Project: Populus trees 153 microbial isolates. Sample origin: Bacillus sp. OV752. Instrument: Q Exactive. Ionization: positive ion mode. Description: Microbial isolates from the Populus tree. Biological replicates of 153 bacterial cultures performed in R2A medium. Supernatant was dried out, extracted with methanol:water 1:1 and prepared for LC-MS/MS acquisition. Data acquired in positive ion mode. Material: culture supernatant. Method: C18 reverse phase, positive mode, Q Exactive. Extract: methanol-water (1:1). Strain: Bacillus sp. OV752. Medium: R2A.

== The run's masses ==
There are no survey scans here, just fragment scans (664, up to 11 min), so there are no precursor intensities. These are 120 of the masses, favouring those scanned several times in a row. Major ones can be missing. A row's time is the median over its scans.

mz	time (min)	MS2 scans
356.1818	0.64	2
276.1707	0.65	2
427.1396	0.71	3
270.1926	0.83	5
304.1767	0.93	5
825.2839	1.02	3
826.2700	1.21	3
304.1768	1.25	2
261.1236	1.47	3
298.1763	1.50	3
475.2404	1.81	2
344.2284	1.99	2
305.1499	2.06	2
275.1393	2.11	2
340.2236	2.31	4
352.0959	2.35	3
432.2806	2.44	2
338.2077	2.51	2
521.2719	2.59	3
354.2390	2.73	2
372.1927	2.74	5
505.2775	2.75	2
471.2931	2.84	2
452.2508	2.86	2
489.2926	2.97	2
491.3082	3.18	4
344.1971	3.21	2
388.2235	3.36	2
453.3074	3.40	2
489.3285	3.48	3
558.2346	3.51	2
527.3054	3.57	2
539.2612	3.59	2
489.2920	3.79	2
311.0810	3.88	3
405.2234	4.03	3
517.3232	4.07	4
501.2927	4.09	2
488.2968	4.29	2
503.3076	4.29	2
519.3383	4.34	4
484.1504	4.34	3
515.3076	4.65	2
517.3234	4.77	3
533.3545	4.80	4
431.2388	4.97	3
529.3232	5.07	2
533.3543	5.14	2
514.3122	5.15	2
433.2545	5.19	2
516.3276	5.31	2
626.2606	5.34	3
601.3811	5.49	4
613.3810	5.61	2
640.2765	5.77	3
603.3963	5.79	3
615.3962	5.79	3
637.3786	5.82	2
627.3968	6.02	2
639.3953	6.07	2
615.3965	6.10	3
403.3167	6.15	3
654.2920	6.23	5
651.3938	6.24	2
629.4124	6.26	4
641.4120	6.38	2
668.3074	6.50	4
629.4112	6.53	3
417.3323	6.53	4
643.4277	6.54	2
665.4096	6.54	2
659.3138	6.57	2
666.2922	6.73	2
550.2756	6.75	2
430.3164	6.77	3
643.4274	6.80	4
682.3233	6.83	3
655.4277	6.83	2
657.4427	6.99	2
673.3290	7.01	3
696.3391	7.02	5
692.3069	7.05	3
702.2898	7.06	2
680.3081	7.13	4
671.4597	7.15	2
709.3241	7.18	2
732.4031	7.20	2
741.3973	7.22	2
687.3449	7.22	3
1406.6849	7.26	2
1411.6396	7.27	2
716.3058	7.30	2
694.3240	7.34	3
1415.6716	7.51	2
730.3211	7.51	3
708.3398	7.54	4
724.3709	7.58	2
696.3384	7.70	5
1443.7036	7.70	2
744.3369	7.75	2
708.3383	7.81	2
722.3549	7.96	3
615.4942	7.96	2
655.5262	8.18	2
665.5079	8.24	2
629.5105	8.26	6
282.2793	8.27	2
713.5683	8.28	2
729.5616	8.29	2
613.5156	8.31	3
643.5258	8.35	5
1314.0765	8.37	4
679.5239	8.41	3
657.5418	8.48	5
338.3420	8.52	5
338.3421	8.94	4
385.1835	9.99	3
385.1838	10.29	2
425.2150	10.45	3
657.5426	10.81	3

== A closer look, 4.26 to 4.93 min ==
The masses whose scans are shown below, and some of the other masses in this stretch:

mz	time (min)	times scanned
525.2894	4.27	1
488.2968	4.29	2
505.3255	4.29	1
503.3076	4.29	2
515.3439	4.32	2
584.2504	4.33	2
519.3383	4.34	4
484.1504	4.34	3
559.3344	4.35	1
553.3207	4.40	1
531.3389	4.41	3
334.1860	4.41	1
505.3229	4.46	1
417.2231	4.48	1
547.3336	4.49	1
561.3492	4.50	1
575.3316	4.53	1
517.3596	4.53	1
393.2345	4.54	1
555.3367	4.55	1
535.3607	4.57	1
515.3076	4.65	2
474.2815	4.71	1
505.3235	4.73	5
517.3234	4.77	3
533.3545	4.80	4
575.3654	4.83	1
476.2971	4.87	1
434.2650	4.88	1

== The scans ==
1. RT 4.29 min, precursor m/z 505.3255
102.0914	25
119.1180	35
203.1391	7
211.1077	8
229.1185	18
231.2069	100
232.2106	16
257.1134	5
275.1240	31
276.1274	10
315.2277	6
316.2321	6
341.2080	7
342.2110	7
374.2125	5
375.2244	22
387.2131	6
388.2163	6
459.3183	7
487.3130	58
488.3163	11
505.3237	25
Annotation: C23H45N4O8+; most likely C23H44N4O8 as [M+H]+. No structure assigned. (p = 0.98).
Annotated peaks: m/z 102.0914 C5H12NO+; m/z 119.1180 C5H15N2O+; m/z 203.1391 C9H19N2O3+; m/z 211.1077 C10H15N2O3+; m/z 229.1185 C10H17N2O4+; m/z 231.2069 C12H27N2O2+; m/z 257.1134 C11H17N2O5+; m/z 275.1240 C11H19N2O6+; m/z 315.2277 C16H31N2O4+ (C7H14N2O4 lost); m/z 341.2080 C17H29N2O5+ (C6H16N2O3 lost); m/z 375.2244 C16H31N4O6+ (C7H14O2 lost); m/z 387.2131 C18H31N2O7+ (C5H14N2O lost); m/z 459.3183 C22H43N4O6+ (CH2O2 lost); m/z 487.3130 C23H43N4O7+ (H2O lost); m/z 505.3237 C23H45N4O8+ (precursor)

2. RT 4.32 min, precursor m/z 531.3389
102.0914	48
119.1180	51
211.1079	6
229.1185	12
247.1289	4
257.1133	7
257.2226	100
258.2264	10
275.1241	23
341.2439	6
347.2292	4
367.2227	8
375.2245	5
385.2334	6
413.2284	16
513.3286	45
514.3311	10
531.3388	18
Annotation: C25H47N4O8+; most likely C25H46N4O8 as [M+H]+. No structure assigned. (p = 0.99). Likely class: Fatty Acyls.
Annotated peaks: m/z 102.0914 C5H12NO+; m/z 119.1180 C5H15N2O+; m/z 211.1079 C10H15N2O3+; m/z 229.1185 C10H17N2O4+; m/z 247.1289 C10H19N2O5+; m/z 257.1133 C11H17N2O5+; m/z 257.2226 C14H29N2O2+; m/z 275.1241 C11H19N2O6+; m/z 341.2439 C18H33N2O4+ (C7H14N2O4 lost); m/z 347.2292 C15H31N4O5+ (C10H16O3 lost); m/z 367.2227 C19H31N2O5+ (C6H16N2O3 lost); m/z 375.2245 C16H31N4O6+ (C9H16O2 lost); m/z 385.2334 C19H33N2O6+ (C6H14N2O2 lost); m/z 413.2284 C20H33N2O7+ (C5H14N2O lost); m/z 513.3286 C25H45N4O7+ (H2O lost); m/z 531.3388 C25H47N4O8+ (precursor)

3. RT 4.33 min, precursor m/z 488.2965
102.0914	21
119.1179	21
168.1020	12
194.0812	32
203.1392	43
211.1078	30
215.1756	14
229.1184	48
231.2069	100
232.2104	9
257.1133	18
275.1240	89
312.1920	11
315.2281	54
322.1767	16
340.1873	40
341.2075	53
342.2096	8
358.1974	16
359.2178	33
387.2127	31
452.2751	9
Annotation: Tentative composition C23H42N3O8+. (p = 0.56).
Annotated peaks: m/z 102.0914 C5H12NO+; m/z 119.1179 C5H15N2O+; m/z 168.1020 C9H14NO2+; m/z 194.0812 C10H12NO3+; m/z 203.1392 C9H19N2O3+; m/z 211.1078 C10H15N2O3+; m/z 215.1756 C11H23N2O2+; m/z 229.1184 C10H17N2O4+; m/z 231.2069 C12H27N2O2+; m/z 257.1133 C11H17N2O5+; m/z 275.1240 C11H19N2O6+; m/z 312.1920 C15H26N3O4+ (C8H16O4 lost); m/z 315.2281 C16H31N2O4+ (C7H11NO4 lost); m/z 322.1767 C18H26O5+•; m/z 340.1873 C16H26N3O5+ (C7H16O3 lost); m/z 341.2075 C17H29N2O5+ (C6H13NO3 lost); m/z 358.1974 C16H28N3O6+ (C7H14O2 lost); m/z 359.2178 C17H31N2O6+ (C6H11NO2 lost); m/z 387.2127 C18H31N2O7+ (C5H11NO lost); m/z 452.2751 C23H38N3O6+ (2 H2O lost)

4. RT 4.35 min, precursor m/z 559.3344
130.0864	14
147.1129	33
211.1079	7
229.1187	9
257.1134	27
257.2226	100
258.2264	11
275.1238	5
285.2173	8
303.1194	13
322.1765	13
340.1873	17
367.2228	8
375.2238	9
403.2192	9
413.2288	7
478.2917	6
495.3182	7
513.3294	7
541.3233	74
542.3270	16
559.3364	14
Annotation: C26H47N4O9+; most likely C26H46N4O9 as [M+H]+. No structure assigned. (p = 0.98).
Annotated peaks: m/z 130.0864 C6H12NO2+; m/z 147.1129 C6H15N2O2+; m/z 211.1079 C10H15N2O3+; m/z 229.1187 C10H17N2O4+; m/z 257.1134 C11H17N2O5+; m/z 257.2226 C14H29N2O2+; m/z 275.1238 C11H19N2O6+; m/z 285.2173 C15H29N2O3+; m/z 303.1194 C12H19N2O7+; m/z 322.1765 C16H24N3O4+; m/z 340.1873 C16H26N3O5+; m/z 367.2228 C19H31N2O5+ (C7H16N2O4 lost); m/z 375.2238 C16H31N4O6+ (C10H16O3 lost); m/z 403.2192 C17H31N4O7+ (C9H16O2 lost); m/z 413.2288 C20H33N2O7+ (C6H14N2O2 lost); m/z 478.2917 C25H40N3O6+; m/z 495.3182 C25H43N4O6+ (CH2O2 + H2O lost); m/z 513.3294 C25H45N4O7+ (CH2O2 lost); m/z 541.3233 C26H45N4O8+ (H2O lost); m/z 559.3364 C26H47N4O9+ (precursor)

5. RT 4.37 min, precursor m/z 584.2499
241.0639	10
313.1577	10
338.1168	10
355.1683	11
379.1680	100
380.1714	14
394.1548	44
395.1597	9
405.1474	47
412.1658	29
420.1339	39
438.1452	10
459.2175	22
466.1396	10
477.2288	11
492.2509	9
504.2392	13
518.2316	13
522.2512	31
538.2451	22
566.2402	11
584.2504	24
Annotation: Precursor loses H2O to 566.2402, CH2O2 to 538.2451.

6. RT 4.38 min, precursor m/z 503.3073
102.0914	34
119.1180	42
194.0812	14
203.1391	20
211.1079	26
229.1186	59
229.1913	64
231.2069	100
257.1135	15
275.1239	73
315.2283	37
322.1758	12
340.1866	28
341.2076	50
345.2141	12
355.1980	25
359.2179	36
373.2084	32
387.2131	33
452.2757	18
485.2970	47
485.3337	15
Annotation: C23H43N4O8+; most likely C23H42N4O8 as [M+H]+. No structure assigned. (p = 0.99).
Annotated peaks: m/z 102.0914 C5H12NO+; m/z 119.1180 C5H15N2O+; m/z 194.0812 C10H12NO3+; m/z 203.1391 C9H19N2O3+; m/z 211.1079 C10H15N2O3+; m/z 229.1186 C10H17N2O4+; m/z 229.1913 C12H25N2O2+; m/z 231.2069 C12H27N2O2+; m/z 257.1135 C11H17N2O5+; m/z 275.1239 C11H19N2O6+; m/z 315.2283 C16H31N2O4+ (C7H12N2O4 lost); m/z 340.1866 C16H26N3O5+ (C7H17NO3 lost); m/z 341.2076 C17H29N2O5+ (C6H14N2O3 lost); m/z 345.2141 C15H29N4O5+ (C8H14O3 lost); m/z 355.1980 C16H27N4O5+ (C7H16O3 lost); m/z 359.2179 C17H31N2O6+ (C6H12N2O2 lost); m/z 373.2084 C16H29N4O6+ (C7H14O2 lost); m/z 387.2131 C18H31N2O7+ (C5H12N2O lost); m/z 485.2970 C23H41N4O7+ (H2O lost)

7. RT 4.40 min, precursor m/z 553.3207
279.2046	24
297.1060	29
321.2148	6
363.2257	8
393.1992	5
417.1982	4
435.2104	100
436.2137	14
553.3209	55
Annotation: Tentative composition C27H45N4O8+. A better scan would help confirm this.

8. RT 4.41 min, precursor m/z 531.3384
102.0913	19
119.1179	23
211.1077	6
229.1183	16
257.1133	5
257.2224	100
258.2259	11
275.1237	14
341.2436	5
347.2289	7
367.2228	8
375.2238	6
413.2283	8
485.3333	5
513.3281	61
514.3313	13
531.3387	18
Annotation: C25H47N4O8+; most likely C25H46N4O8 as [M+H]+. No structure assigned. (p = 0.99).
Annotated peaks: m/z 102.0913 C5H12NO+; m/z 119.1179 C5H15N2O+; m/z 211.1077 C10H15N2O3+; m/z 229.1183 C10H17N2O4+; m/z 257.1133 C11H17N2O5+; m/z 257.2224 C14H29N2O2+; m/z 275.1237 C11H19N2O6+; m/z 341.2436 C18H33N2O4+ (C7H14N2O4 lost); m/z 347.2289 C15H31N4O5+ (C10H16O3 lost); m/z 367.2228 C19H31N2O5+ (C6H16N2O3 lost); m/z 375.2238 C16H31N4O6+ (C9H16O2 lost); m/z 413.2283 C20H33N2O7+ (C5H14N2O lost); m/z 485.3333 C24H45N4O6+ (CH2O2 lost); m/z 513.3281 C25H45N4O7+ (H2O lost); m/z 531.3387 C25H47N4O8+ (precursor)

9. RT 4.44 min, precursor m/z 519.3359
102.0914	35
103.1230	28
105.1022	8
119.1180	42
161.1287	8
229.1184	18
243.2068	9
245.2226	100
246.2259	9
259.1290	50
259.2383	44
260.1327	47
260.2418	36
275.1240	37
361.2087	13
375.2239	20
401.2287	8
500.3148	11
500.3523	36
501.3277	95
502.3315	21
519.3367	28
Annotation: Fragments with one fitting formula: 161.1287 C7H17N2O2+, 119.1180 C5H15N2O+, 105.1022 C4H13N2O+, 103.1230 C5H15N2+, 102.0914 C5H12NO+.

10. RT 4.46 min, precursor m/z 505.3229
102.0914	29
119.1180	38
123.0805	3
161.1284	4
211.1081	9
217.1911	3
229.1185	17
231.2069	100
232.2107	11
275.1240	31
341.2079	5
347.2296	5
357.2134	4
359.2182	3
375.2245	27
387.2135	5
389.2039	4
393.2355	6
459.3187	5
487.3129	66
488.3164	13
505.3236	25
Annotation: C23H45N4O8+; most likely C23H44N4O8 as [M+H]+. No structure assigned. (p = 1.00).
Annotated peaks: m/z 102.0914 C5H12NO+; m/z 119.1180 C5H15N2O+; m/z 211.1081 C10H15N2O3+; m/z 229.1185 C10H17N2O4+; m/z 231.2069 C12H27N2O2+; m/z 275.1240 C11H19N2O6+; m/z 341.2079 C17H29N2O5+ (C6H16N2O3 lost); m/z 347.2296 C15H31N4O5+ (C8H14O3 lost); m/z 357.2134 C16H29N4O5+ (C7H16O3 lost); m/z 375.2245 C16H31N4O6+ (C7H14O2 lost); m/z 387.2135 C18H31N2O7+ (C5H14N2O lost); m/z 389.2039 C16H29N4O7+ (C7H16O lost); m/z 393.2355 C16H33N4O7+ (C7H12O lost); m/z 459.3187 C22H43N4O6+ (CH2O2 lost); m/z 487.3129 C23H43N4O7+ (H2O lost); m/z 505.3236 C23H45N4O8+ (precursor)

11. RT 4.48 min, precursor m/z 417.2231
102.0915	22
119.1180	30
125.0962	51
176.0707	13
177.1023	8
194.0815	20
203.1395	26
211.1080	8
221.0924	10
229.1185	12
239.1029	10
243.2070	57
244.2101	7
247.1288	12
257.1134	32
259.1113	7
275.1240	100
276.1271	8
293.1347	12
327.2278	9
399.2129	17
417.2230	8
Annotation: C19H33N2O8+; most likely C19H32N2O8 as [M+H]+. No structure assigned. (p = 0.98).
Chance of each structure for C19H32N2O8 [M+H]+: CCCCCC=CC(=O)N(O)CCCCCNC(=O)CC(O)(CC(=O)O)C(=O)O (in silico): 10%; not listed: 90%
Annotated peaks: m/z 102.0915 C5H12NO+; m/z 119.1180 C5H15N2O+; m/z 125.0962 C8H13O+; m/z 176.0707 C10H10NO2+; m/z 177.1023 C10H13N2O+; m/z 194.0815 C10H12NO3+; m/z 203.1395 C9H19N2O3+; m/z 211.1080 C10H15N2O3+; m/z 221.0924 C11H13N2O3+; m/z 229.1185 C10H17N2O4+ (C9H16O4 lost); m/z 239.1029 C11H15N2O4+ (C8H18O4 lost); m/z 243.2070 C13H27N2O2+ (C6H6O6 lost); m/z 247.1288 C10H19N2O5+ (C9H14O3 lost); m/z 257.1134 C11H17N2O5+ (C8H16O3 lost); m/z 275.1240 C11H19N2O6+ (C8H14O2 lost); m/z 293.1347 C11H21N2O7+ (C8H12O lost); m/z 327.2278 C17H31N2O4+ (C2H2O4 lost); m/z 399.2129 C19H31N2O7+ (H2O lost); m/z 417.2230 C19H33N2O8+ (precursor)

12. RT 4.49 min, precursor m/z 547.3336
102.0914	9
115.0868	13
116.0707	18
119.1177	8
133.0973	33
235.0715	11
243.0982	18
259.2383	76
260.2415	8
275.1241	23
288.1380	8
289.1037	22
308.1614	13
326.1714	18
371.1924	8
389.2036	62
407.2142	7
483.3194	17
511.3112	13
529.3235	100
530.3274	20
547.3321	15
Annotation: Candidate ion formulas, none certain: C25H47N4O9+, score 0.58. The first would be C25H46N4O9 as [M+H]+. If C25H47N4O9+: fragment formulas: 529.3235 C25H45N4O8+, 511.3112 C25H43N4O7+, 483.3194 C24H43N4O6+, 407.2142 C16H31N4O8+, 389.2036 C16H29N4O7+, 371.1924 C16H27N4O6+, 326.1714 C15H24N3O5+, 289.1037 C11H17N2O7+, 288.1380 C20H18NO+, 275.1241 C11H19N2O6+, 259.2383 C14H31N2O2+, 243.0982 C10H15N2O5+, 235.0715 C11H11N2O4+, 133.0973 C5H13N2O2+, 119.1177 C5H15N2O+, 116.0707 C5H10NO2+, 115.0868 C5H11N2O+, 102.0914 C5H12NO+. Precursor loses H2O to 529.3235, 2 H2O to 511.3112.

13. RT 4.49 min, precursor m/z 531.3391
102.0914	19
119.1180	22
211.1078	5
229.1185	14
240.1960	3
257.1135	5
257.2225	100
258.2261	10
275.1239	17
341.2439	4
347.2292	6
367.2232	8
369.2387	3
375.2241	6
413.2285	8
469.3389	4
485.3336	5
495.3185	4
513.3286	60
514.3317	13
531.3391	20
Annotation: C25H47N4O8+; most likely C25H46N4O8 as [M+H]+. No structure assigned. (p = 0.99). Likely class: Fatty Acyls.
Annotated peaks: m/z 102.0914 C5H12NO+; m/z 119.1180 C5H15N2O+; m/z 211.1078 C10H15N2O3+; m/z 229.1185 C10H17N2O4+; m/z 257.1135 C11H17N2O5+; m/z 257.2225 C14H29N2O2+; m/z 275.1239 C11H19N2O6+; m/z 347.2292 C15H31N4O5+ (C10H16O3 lost); m/z 367.2232 C19H31N2O5+ (C6H16N2O3 lost); m/z 375.2241 C16H31N4O6+ (C9H16O2 lost); m/z 413.2285 C20H33N2O7+ (C5H14N2O lost); m/z 469.3389 C24H45N4O5+ (CH2O3 lost); m/z 485.3336 C24H45N4O6+ (CH2O2 lost); m/z 513.3286 C25H45N4O7+ (H2O lost); m/z 531.3391 C25H47N4O8+ (precursor)

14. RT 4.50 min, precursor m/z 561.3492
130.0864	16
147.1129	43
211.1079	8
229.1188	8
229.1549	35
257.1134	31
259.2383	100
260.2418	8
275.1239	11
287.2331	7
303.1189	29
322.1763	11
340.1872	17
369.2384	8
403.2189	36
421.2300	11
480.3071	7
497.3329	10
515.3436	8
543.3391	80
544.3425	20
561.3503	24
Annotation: Candidate ion formulas, none certain: C26H49N4O9+, score 0.73. The first would be C26H48N4O9 as [M+H]+. If C26H49N4O9+: assigned product ions: 543.3391 C26H47N4O8+, 515.3436 C25H47N4O7+, 497.3329 C25H45N4O6+, 480.3071 C25H42N3O6+, 421.2300 C17H33N4O8+, 403.2189 C17H31N4O7+, 369.2384 C19H33N2O5+, 340.1872 C16H26N3O5+, 303.1189 C12H19N2O7+, 287.2331 C15H31N2O3+, 275.1239 C11H19N2O6+, 259.2383 C14H31N2O2+, 257.1134 C11H17N2O5+, 229.1549 C11H21N2O3+, 229.1188 C10H17N2O4+, 211.1079 C10H15N2O3+, 147.1129 C6H15N2O2+, 130.0864 C6H12NO2+. Precursor loses H2O to 543.3391.

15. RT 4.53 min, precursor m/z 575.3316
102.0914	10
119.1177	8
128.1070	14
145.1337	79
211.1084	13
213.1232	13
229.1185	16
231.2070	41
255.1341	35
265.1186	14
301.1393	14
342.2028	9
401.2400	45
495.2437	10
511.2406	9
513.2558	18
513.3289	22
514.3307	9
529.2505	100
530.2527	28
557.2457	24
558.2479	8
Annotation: Fragments with one fitting formula: 145.1337 C7H17N2O+, 128.1070 C7H14NO+, 119.1177 C5H15N2O+, 102.0914 C5H12NO+.

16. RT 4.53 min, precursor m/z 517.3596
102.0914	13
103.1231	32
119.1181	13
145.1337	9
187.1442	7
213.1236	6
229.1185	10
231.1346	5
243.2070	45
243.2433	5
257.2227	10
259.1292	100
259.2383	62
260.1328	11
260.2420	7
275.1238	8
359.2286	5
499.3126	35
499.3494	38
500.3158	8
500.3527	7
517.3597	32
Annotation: Tentative composition C25H49N4O7+. (p = 0.56).
Annotated peaks: m/z 102.0914 C5H12NO+; m/z 103.1231 C5H15N2+; m/z 119.1181 C5H15N2O+; m/z 145.1337 C7H17N2O+; m/z 187.1442 C9H19N2O2+; m/z 213.1236 C10H17N2O3+; m/z 229.1185 C10H17N2O4+; m/z 231.1346 C10H19N2O4+; m/z 243.2070 C13H27N2O2+; m/z 243.2433 C14H31N2O+; m/z 257.2227 C14H29N2O2+; m/z 259.1292 C11H19N2O5+; m/z 259.2383 C14H31N2O2+; m/z 275.1238 C11H19N2O6+; m/z 359.2286 C16H31N4O5+ (C9H18O2 lost); m/z 499.3494 C25H47N4O6+ (H2O lost); m/z 517.3597 C25H49N4O7+ (precursor)

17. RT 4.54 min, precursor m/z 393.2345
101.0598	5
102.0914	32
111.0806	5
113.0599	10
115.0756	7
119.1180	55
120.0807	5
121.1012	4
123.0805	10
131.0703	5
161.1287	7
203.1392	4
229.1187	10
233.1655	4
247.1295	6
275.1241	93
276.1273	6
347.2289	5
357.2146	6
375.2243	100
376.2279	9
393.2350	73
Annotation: C16H33N4O7+ fits the precursor's mass; [M+H]+ of C16H32N4O7. Structure not assigned.
Annotated peaks: m/z 101.0598 C5H9O2+; m/z 102.0914 C5H12NO+; m/z 111.0806 C7H11O+; m/z 113.0599 C6H9O2+; m/z 115.0756 C6H11O2+; m/z 119.1180 C5H15N2O+; m/z 120.0807 C8H10N+; m/z 123.0805 C8H11O+; m/z 131.0703 C6H11O3+; m/z 161.1287 C7H17N2O2+; m/z 203.1392 C9H19N2O3+ (C7H14N2O4 lost); m/z 229.1187 C10H17N2O4+ (C6H16N2O3 lost); m/z 233.1655 C14H21N2O+; m/z 247.1295 C10H19N2O5+ (C6H14N2O2 lost); m/z 275.1241 C11H19N2O6+ (C5H14N2O lost); m/z 347.2289 C15H31N4O5+ (CH2O2 lost); m/z 357.2146 C16H29N4O5+ (2 H2O lost); m/z 375.2243 C16H31N4O6+ (H2O lost); m/z 393.2350 C16H33N4O7+ (precursor)

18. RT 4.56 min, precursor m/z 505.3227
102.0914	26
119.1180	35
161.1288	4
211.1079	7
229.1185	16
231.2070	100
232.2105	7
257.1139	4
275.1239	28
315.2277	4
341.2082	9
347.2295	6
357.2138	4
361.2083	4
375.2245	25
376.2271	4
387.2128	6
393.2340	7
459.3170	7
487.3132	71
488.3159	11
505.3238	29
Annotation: C23H45N4O8+; most likely C23H44N4O8 as [M+H]+. No structure assigned. (p = 1.00).
Annotated peaks: m/z 102.0914 C5H12NO+; m/z 119.1180 C5H15N2O+; m/z 161.1288 C7H17N2O2+; m/z 211.1079 C10H15N2O3+; m/z 229.1185 C10H17N2O4+; m/z 231.2070 C12H27N2O2+; m/z 275.1239 C11H19N2O6+; m/z 341.2082 C17H29N2O5+ (C6H16N2O3 lost); m/z 347.2295 C15H31N4O5+ (C8H14O3 lost); m/z 375.2245 C16H31N4O6+ (C7H14O2 lost); m/z 387.2128 C18H31N2O7+ (C5H14N2O lost); m/z 393.2340 C16H33N4O7+ (C7H12O lost); m/z 459.3170 C22H43N4O6+ (CH2O2 lost); m/z 487.3132 C23H43N4O7+ (H2O lost); m/z 505.3238 C23H45N4O8+ (precursor)

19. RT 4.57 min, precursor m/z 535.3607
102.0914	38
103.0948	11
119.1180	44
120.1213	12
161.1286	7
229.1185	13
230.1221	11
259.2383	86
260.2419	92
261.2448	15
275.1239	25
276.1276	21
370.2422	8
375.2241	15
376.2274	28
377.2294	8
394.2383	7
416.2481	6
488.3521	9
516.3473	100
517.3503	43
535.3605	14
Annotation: Fragments with one fitting formula: 161.1286 C7H17N2O2+, 119.1180 C5H15N2O+, 102.0914 C5H12NO+.

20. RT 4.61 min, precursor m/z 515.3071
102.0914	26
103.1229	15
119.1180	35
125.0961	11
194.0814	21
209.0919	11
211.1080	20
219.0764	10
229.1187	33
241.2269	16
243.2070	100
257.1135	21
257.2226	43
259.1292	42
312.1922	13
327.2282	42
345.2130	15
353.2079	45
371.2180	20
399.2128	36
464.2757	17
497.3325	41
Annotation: C24H43N4O8+; most likely C24H42N4O8 as [M+H]+. No structure assigned. (p = 0.95).
Annotated peaks: m/z 102.0914 C5H12NO+; m/z 103.1229 C5H15N2+; m/z 119.1180 C5H15N2O+; m/z 125.0961 C8H13O+; m/z 194.0814 C10H12NO3+; m/z 209.0919 C10H13N2O3+; m/z 211.1080 C10H15N2O3+; m/z 219.0764 C11H11N2O3+; m/z 229.1187 C10H17N2O4+; m/z 241.2269 C14H29N2O+; m/z 243.2070 C13H27N2O2+; m/z 257.1135 C11H17N2O5+; m/z 257.2226 C14H29N2O2+; m/z 259.1292 C11H19N2O5+; m/z 312.1922 C15H26N3O4+; m/z 327.2282 C17H31N2O4+ (C7H12N2O4 lost); m/z 345.2130 C15H29N4O5+ (C9H14O3 lost); m/z 353.2079 C18H29N2O5+ (C6H14N2O3 lost); m/z 371.2180 C18H31N2O6+ (C6H12N2O2 lost); m/z 399.2128 C19H31N2O7+ (C5H12N2O lost)

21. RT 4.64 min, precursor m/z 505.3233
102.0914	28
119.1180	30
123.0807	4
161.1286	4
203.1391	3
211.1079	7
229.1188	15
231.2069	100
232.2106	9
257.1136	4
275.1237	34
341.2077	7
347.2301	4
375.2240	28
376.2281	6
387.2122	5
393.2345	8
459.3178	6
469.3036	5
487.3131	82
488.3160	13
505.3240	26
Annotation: C23H45N4O8+; most likely C23H44N4O8 as [M+H]+. No structure assigned. (p = 1.00).
Annotated peaks: m/z 102.0914 C5H12NO+; m/z 119.1180 C5H15N2O+; m/z 161.1286 C7H17N2O2+; m/z 211.1079 C10H15N2O3+; m/z 229.1188 C10H17N2O4+; m/z 231.2069 C12H27N2O2+; m/z 257.1136 C11H17N2O5+; m/z 275.1237 C11H19N2O6+; m/z 341.2077 C17H29N2O5+ (C6H16N2O3 lost); m/z 375.2240 C16H31N4O6+ (C7H14O2 lost); m/z 387.2122 C18H31N2O7+ (C5H14N2O lost); m/z 393.2345 C16H33N4O7+ (C7H12O lost); m/z 459.3178 C22H43N4O6+ (CH2O2 lost); m/z 469.3036 C23H41N4O6+ (2 H2O lost); m/z 487.3131 C23H43N4O7+ (H2O lost); m/z 505.3240 C23H45N4O8+ (precursor)

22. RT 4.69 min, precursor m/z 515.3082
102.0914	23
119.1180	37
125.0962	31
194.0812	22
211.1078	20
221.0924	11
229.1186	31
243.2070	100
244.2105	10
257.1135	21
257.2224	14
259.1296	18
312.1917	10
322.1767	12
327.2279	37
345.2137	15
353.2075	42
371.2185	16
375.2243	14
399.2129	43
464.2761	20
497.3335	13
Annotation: C24H43N4O8+; most likely C24H42N4O8 as [M+H]+. No structure assigned. (p = 0.95). Likely class: Fatty Acyls.
Annotated peaks: m/z 102.0914 C5H12NO+; m/z 119.1180 C5H15N2O+; m/z 125.0962 C8H13O+; m/z 194.0812 C10H12NO3+; m/z 211.1078 C10H15N2O3+; m/z 221.0924 C11H13N2O3+; m/z 229.1186 C10H17N2O4+; m/z 243.2070 C13H27N2O2+; m/z 257.1135 C11H17N2O5+; m/z 257.2224 C14H29N2O2+; m/z 259.1296 C11H19N2O5+; m/z 312.1917 C15H26N3O4+; m/z 322.1767 C16H24N3O4+ (C8H19NO4 lost); m/z 327.2279 C17H31N2O4+ (C7H12N2O4 lost); m/z 345.2137 C15H29N4O5+ (C9H14O3 lost); m/z 353.2075 C18H29N2O5+ (C6H14N2O3 lost); m/z 371.2185 C18H31N2O6+ (C6H12N2O2 lost); m/z 375.2243 C16H31N4O6+ (C8H12O2 lost); m/z 399.2129 C19H31N2O7+ (C5H12N2O lost)

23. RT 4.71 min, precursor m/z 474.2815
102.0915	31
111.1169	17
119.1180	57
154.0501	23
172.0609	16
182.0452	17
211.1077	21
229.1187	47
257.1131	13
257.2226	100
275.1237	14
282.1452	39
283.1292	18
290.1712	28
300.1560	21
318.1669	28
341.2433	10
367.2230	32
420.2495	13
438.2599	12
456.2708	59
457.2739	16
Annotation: C22H40N3O8+; most likely C22H39N3O8 as [M+H]+. No structure assigned. (p = 0.95).
Annotated peaks: m/z 102.0915 C5H12NO+; m/z 111.1169 C8H15+; m/z 119.1180 C5H15N2O+; m/z 154.0501 C7H8NO3+; m/z 172.0609 C7H10NO4+; m/z 182.0452 C8H8NO4+; m/z 211.1077 C10H15N2O3+; m/z 229.1187 C10H17N2O4+; m/z 257.1131 C11H17N2O5+; m/z 257.2226 C14H29N2O2+; m/z 275.1237 C11H19N2O6+ (C11H21NO2 lost); m/z 282.1452 C13H20N3O4+ (C9H20O4 lost); m/z 283.1292 C13H19N2O5+ (C9H21NO3 lost); m/z 290.1712 C12H24N3O5+ (C10H16O3 lost); m/z 300.1560 C13H22N3O5+ (C9H18O3 lost); m/z 318.1669 C13H24N3O6+ (C9H16O2 lost); m/z 341.2433 C18H33N2O4+ (C4H7NO4 lost); m/z 367.2230 C19H31N2O5+ (C3H9NO3 lost); m/z 420.2495 C22H34N3O5+ (3 H2O lost); m/z 438.2599 C22H36N3O6+ (2 H2O lost); m/z 456.2708 C22H38N3O7+ (H2O lost)

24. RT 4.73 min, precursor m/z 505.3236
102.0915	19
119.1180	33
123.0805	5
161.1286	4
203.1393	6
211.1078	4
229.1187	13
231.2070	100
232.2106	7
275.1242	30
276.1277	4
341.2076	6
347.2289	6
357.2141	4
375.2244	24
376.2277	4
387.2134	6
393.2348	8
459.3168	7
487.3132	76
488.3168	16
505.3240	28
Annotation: C23H45N4O8+; most likely C23H44N4O8 as [M+H]+. No structure assigned. (p = 0.99).
Annotated peaks: m/z 102.0915 C5H12NO+; m/z 119.1180 C5H15N2O+; m/z 123.0805 C8H11O+; m/z 161.1286 C7H17N2O2+; m/z 203.1393 C9H19N2O3+; m/z 211.1078 C10H15N2O3+; m/z 229.1187 C10H17N2O4+; m/z 231.2070 C12H27N2O2+; m/z 275.1242 C11H19N2O6+; m/z 341.2076 C17H29N2O5+ (C6H16N2O3 lost); m/z 347.2289 C15H31N4O5+ (C8H14O3 lost); m/z 375.2244 C16H31N4O6+ (C7H14O2 lost); m/z 387.2134 C18H31N2O7+ (C5H14N2O lost); m/z 393.2348 C16H33N4O7+ (C7H12O lost); m/z 459.3168 C22H43N4O6+ (CH2O2 lost); m/z 487.3132 C23H43N4O7+ (H2O lost); m/z 505.3240 C23H45N4O8+ (precursor)

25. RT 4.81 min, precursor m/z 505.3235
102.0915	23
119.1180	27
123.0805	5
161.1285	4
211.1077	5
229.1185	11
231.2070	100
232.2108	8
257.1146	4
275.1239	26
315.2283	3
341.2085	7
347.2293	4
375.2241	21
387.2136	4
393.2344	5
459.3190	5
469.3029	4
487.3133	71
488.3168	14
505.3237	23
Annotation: C23H45N4O8+; most likely C23H44N4O8 as [M+H]+. No structure assigned. (p = 0.99).
Annotated peaks: m/z 102.0915 C5H12NO+; m/z 119.1180 C5H15N2O+; m/z 123.0805 C8H11O+; m/z 161.1285 C7H17N2O2+; m/z 211.1077 C10H15N2O3+; m/z 229.1185 C10H17N2O4+; m/z 231.2070 C12H27N2O2+; m/z 275.1239 C11H19N2O6+; m/z 341.2085 C17H29N2O5+ (C6H16N2O3 lost); m/z 347.2293 C15H31N4O5+ (C8H14O3 lost); m/z 375.2241 C16H31N4O6+ (C7H14O2 lost); m/z 393.2344 C16H33N4O7+ (C7H12O lost); m/z 459.3190 C22H43N4O6+ (CH2O2 lost); m/z 469.3029 C23H41N4O6+ (2 H2O lost); m/z 487.3133 C23H43N4O7+ (H2O lost); m/z 505.3237 C23H45N4O8+ (precursor)

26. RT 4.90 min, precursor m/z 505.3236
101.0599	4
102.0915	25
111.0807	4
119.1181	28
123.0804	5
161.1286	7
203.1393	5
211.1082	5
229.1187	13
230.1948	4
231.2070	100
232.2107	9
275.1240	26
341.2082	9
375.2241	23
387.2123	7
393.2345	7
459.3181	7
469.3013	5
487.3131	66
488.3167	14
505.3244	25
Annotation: C23H45N4O8+; most likely C23H44N4O8 as [M+H]+. No structure assigned. (p = 0.99).
Annotated peaks: m/z 102.0915 C5H12NO+; m/z 111.0807 C7H11O+; m/z 119.1181 C5H15N2O+; m/z 123.0804 C8H11O+; m/z 161.1286 C7H17N2O2+; m/z 203.1393 C9H19N2O3+; m/z 211.1082 C10H15N2O3+; m/z 229.1187 C10H17N2O4+; m/z 231.2070 C12H27N2O2+; m/z 275.1240 C11H19N2O6+; m/z 341.2082 C17H29N2O5+ (C6H16N2O3 lost); m/z 375.2241 C16H31N4O6+ (C7H14O2 lost); m/z 387.2123 C18H31N2O7+ (C5H14N2O lost); m/z 393.2345 C16H33N4O7+ (C7H12O lost); m/z 459.3181 C22H43N4O6+ (CH2O2 lost); m/z 469.3013 C23H41N4O6+ (2 H2O lost); m/z 487.3131 C23H43N4O7+ (H2O lost); m/z 505.3244 C23H45N4O8+ (precursor)

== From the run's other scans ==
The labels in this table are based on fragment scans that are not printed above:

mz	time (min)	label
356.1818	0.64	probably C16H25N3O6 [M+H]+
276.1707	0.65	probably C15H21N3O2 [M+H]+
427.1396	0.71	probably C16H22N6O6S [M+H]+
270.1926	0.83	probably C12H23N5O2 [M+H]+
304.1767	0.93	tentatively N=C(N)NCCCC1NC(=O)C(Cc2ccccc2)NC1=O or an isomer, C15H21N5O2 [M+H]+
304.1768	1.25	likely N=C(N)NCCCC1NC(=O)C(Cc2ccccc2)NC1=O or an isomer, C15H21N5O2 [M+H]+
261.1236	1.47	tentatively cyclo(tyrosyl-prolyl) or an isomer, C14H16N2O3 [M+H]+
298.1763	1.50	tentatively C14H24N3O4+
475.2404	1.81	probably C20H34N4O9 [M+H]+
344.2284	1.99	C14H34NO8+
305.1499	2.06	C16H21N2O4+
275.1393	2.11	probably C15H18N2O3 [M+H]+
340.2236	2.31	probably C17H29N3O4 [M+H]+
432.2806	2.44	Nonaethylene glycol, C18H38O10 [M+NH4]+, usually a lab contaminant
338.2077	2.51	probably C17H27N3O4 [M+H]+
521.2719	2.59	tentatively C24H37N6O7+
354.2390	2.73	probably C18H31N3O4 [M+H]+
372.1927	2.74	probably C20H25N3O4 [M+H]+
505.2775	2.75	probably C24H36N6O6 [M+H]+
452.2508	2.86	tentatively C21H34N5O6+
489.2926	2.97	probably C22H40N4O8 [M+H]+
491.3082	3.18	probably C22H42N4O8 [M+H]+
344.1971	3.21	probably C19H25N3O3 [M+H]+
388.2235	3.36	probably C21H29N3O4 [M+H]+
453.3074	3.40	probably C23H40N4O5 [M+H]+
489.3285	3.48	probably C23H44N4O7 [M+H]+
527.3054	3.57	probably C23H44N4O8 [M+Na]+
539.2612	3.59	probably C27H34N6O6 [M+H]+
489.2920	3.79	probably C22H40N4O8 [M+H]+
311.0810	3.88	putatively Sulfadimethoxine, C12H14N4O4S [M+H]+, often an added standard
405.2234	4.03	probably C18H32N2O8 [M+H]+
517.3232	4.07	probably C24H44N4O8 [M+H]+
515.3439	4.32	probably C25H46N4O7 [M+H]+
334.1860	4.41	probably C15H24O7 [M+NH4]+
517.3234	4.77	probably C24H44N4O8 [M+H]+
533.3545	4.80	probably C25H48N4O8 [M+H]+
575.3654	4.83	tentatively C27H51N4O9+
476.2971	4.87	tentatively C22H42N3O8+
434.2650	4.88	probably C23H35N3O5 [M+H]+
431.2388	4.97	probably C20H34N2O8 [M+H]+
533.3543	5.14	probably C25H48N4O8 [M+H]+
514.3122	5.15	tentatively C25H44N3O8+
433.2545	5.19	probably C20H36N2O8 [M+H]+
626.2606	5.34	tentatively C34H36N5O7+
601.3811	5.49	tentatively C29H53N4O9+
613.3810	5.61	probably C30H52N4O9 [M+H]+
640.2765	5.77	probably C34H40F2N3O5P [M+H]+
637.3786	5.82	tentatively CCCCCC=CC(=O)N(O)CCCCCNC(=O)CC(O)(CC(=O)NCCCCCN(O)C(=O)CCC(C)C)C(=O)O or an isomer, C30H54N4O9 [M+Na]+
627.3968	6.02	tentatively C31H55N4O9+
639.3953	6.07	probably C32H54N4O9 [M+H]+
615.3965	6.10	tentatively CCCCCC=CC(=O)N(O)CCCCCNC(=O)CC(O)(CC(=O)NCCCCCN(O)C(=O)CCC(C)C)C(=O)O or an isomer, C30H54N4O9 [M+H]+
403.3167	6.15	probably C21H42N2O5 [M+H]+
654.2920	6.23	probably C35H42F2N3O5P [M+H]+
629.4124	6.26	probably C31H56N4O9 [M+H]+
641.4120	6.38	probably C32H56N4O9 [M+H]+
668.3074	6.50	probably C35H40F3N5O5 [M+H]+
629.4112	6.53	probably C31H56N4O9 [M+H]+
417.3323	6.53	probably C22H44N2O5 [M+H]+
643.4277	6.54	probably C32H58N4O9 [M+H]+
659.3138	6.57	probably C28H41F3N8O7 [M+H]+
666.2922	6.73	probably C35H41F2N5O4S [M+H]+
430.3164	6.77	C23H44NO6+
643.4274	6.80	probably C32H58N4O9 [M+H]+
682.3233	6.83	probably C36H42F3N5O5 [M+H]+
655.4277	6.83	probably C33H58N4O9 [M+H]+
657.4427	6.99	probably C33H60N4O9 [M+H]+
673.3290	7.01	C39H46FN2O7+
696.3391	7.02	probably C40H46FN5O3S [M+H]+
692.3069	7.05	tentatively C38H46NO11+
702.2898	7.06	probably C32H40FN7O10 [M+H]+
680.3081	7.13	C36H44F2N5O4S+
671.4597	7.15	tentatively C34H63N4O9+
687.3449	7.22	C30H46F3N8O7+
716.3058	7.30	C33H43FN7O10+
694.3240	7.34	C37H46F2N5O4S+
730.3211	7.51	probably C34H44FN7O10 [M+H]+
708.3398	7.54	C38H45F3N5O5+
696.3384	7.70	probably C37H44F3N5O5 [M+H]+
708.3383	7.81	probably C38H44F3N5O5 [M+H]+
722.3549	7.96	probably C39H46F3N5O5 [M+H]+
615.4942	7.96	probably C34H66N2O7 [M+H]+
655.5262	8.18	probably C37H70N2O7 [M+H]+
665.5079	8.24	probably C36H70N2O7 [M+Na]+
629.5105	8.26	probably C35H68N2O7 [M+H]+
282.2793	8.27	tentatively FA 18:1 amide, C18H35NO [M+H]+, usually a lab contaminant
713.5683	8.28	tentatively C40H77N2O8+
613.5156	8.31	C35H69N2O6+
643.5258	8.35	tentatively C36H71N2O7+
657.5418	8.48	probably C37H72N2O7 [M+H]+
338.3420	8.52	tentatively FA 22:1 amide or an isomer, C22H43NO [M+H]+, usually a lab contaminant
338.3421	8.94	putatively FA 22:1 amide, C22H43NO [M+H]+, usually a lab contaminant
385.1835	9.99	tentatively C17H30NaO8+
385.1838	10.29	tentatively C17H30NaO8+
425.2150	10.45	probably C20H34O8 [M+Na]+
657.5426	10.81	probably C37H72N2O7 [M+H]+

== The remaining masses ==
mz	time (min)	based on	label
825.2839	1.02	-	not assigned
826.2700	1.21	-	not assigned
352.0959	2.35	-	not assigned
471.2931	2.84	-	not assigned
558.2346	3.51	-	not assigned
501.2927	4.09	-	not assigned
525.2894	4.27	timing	probably [M+Na]+ of the molecule that gives 503.3076 (C23H42N4O8)
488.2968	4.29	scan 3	tentatively C23H42N3O8+
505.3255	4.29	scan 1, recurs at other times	probably C23H44N4O8 [M+H]+ (perhaps background, or a peak's tail)
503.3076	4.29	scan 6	probably C23H42N4O8 [M+H]+
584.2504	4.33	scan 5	not assigned
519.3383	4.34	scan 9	not assigned
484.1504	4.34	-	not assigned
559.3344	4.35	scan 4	probably C26H46N4O9 [M+H]+
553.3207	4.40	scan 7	tentatively C27H45N4O8+
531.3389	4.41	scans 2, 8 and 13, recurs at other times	probably C25H46N4O8 [M+H]+ (perhaps background, or a peak's tail)
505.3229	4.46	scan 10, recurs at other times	probably C23H44N4O8 [M+H]+ (perhaps background, or a peak's tail)
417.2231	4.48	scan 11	probably C19H32N2O8 [M+H]+
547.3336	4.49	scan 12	not assigned
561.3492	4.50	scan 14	not assigned
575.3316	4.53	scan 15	not assigned
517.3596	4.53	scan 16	tentatively C25H49N4O7+
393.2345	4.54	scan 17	probably C16H32N4O7 [M+H]+
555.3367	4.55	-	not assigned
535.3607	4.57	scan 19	not assigned
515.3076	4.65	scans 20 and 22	probably C24H42N4O8 [M+H]+
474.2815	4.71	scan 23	probably C22H39N3O8 [M+H]+
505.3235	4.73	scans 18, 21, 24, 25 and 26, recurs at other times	probably C23H44N4O8 [M+H]+ (perhaps background, or a peak's tail)
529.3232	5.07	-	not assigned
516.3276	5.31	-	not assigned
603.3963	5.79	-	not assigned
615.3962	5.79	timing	probably [M+H]+ of the molecule that gives 637.3786 (C30H54N4O9)
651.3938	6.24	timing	probably [M+Na]+ of the molecule that gives 629.4124 (C31H56N4O9)
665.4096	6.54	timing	probably [M+Na]+ of the molecule that gives 643.4277 (C32H58N4O9)
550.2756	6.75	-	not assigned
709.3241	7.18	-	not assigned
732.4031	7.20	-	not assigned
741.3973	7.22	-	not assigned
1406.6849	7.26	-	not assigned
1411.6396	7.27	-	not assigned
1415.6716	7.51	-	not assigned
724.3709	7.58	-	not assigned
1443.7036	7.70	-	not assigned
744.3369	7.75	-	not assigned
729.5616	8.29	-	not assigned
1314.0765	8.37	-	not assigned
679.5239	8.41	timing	probably [M+Na]+ of the molecule that gives 657.5418 (C37H72N2O7)

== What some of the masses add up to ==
- At 4.29 min, 2 masses probably come from one molecule, C23H42N4O8: 503.3076 [M+H]+ and 525.2894 [M+Na]+.
- At 5.82 min, 2 masses probably come from one molecule, tentatively CCCCCC=CC(=O)N(O)CCCCCNC(=O)CC(O)(CC(=O)NCCCCCN(O)C(=O)CCC(C)C)C(=O)O or an isomer (C30H54N4O9): 637.3786 [M+Na]+ and 615.3962 [M+H]+.
- At 6.26 min, 2 masses probably come from one molecule, C31H56N4O9: 629.4124 [M+H]+ and 651.3938 [M+Na]+.
- At 6.54 min, 2 masses probably come from one molecule, C32H58N4O9: 643.4277 [M+H]+ and 665.4096 [M+Na]+.
- At 8.48 min, 2 masses probably come from one molecule, C37H72N2O7: 657.5418 [M+H]+ and 679.5239 [M+Na]+.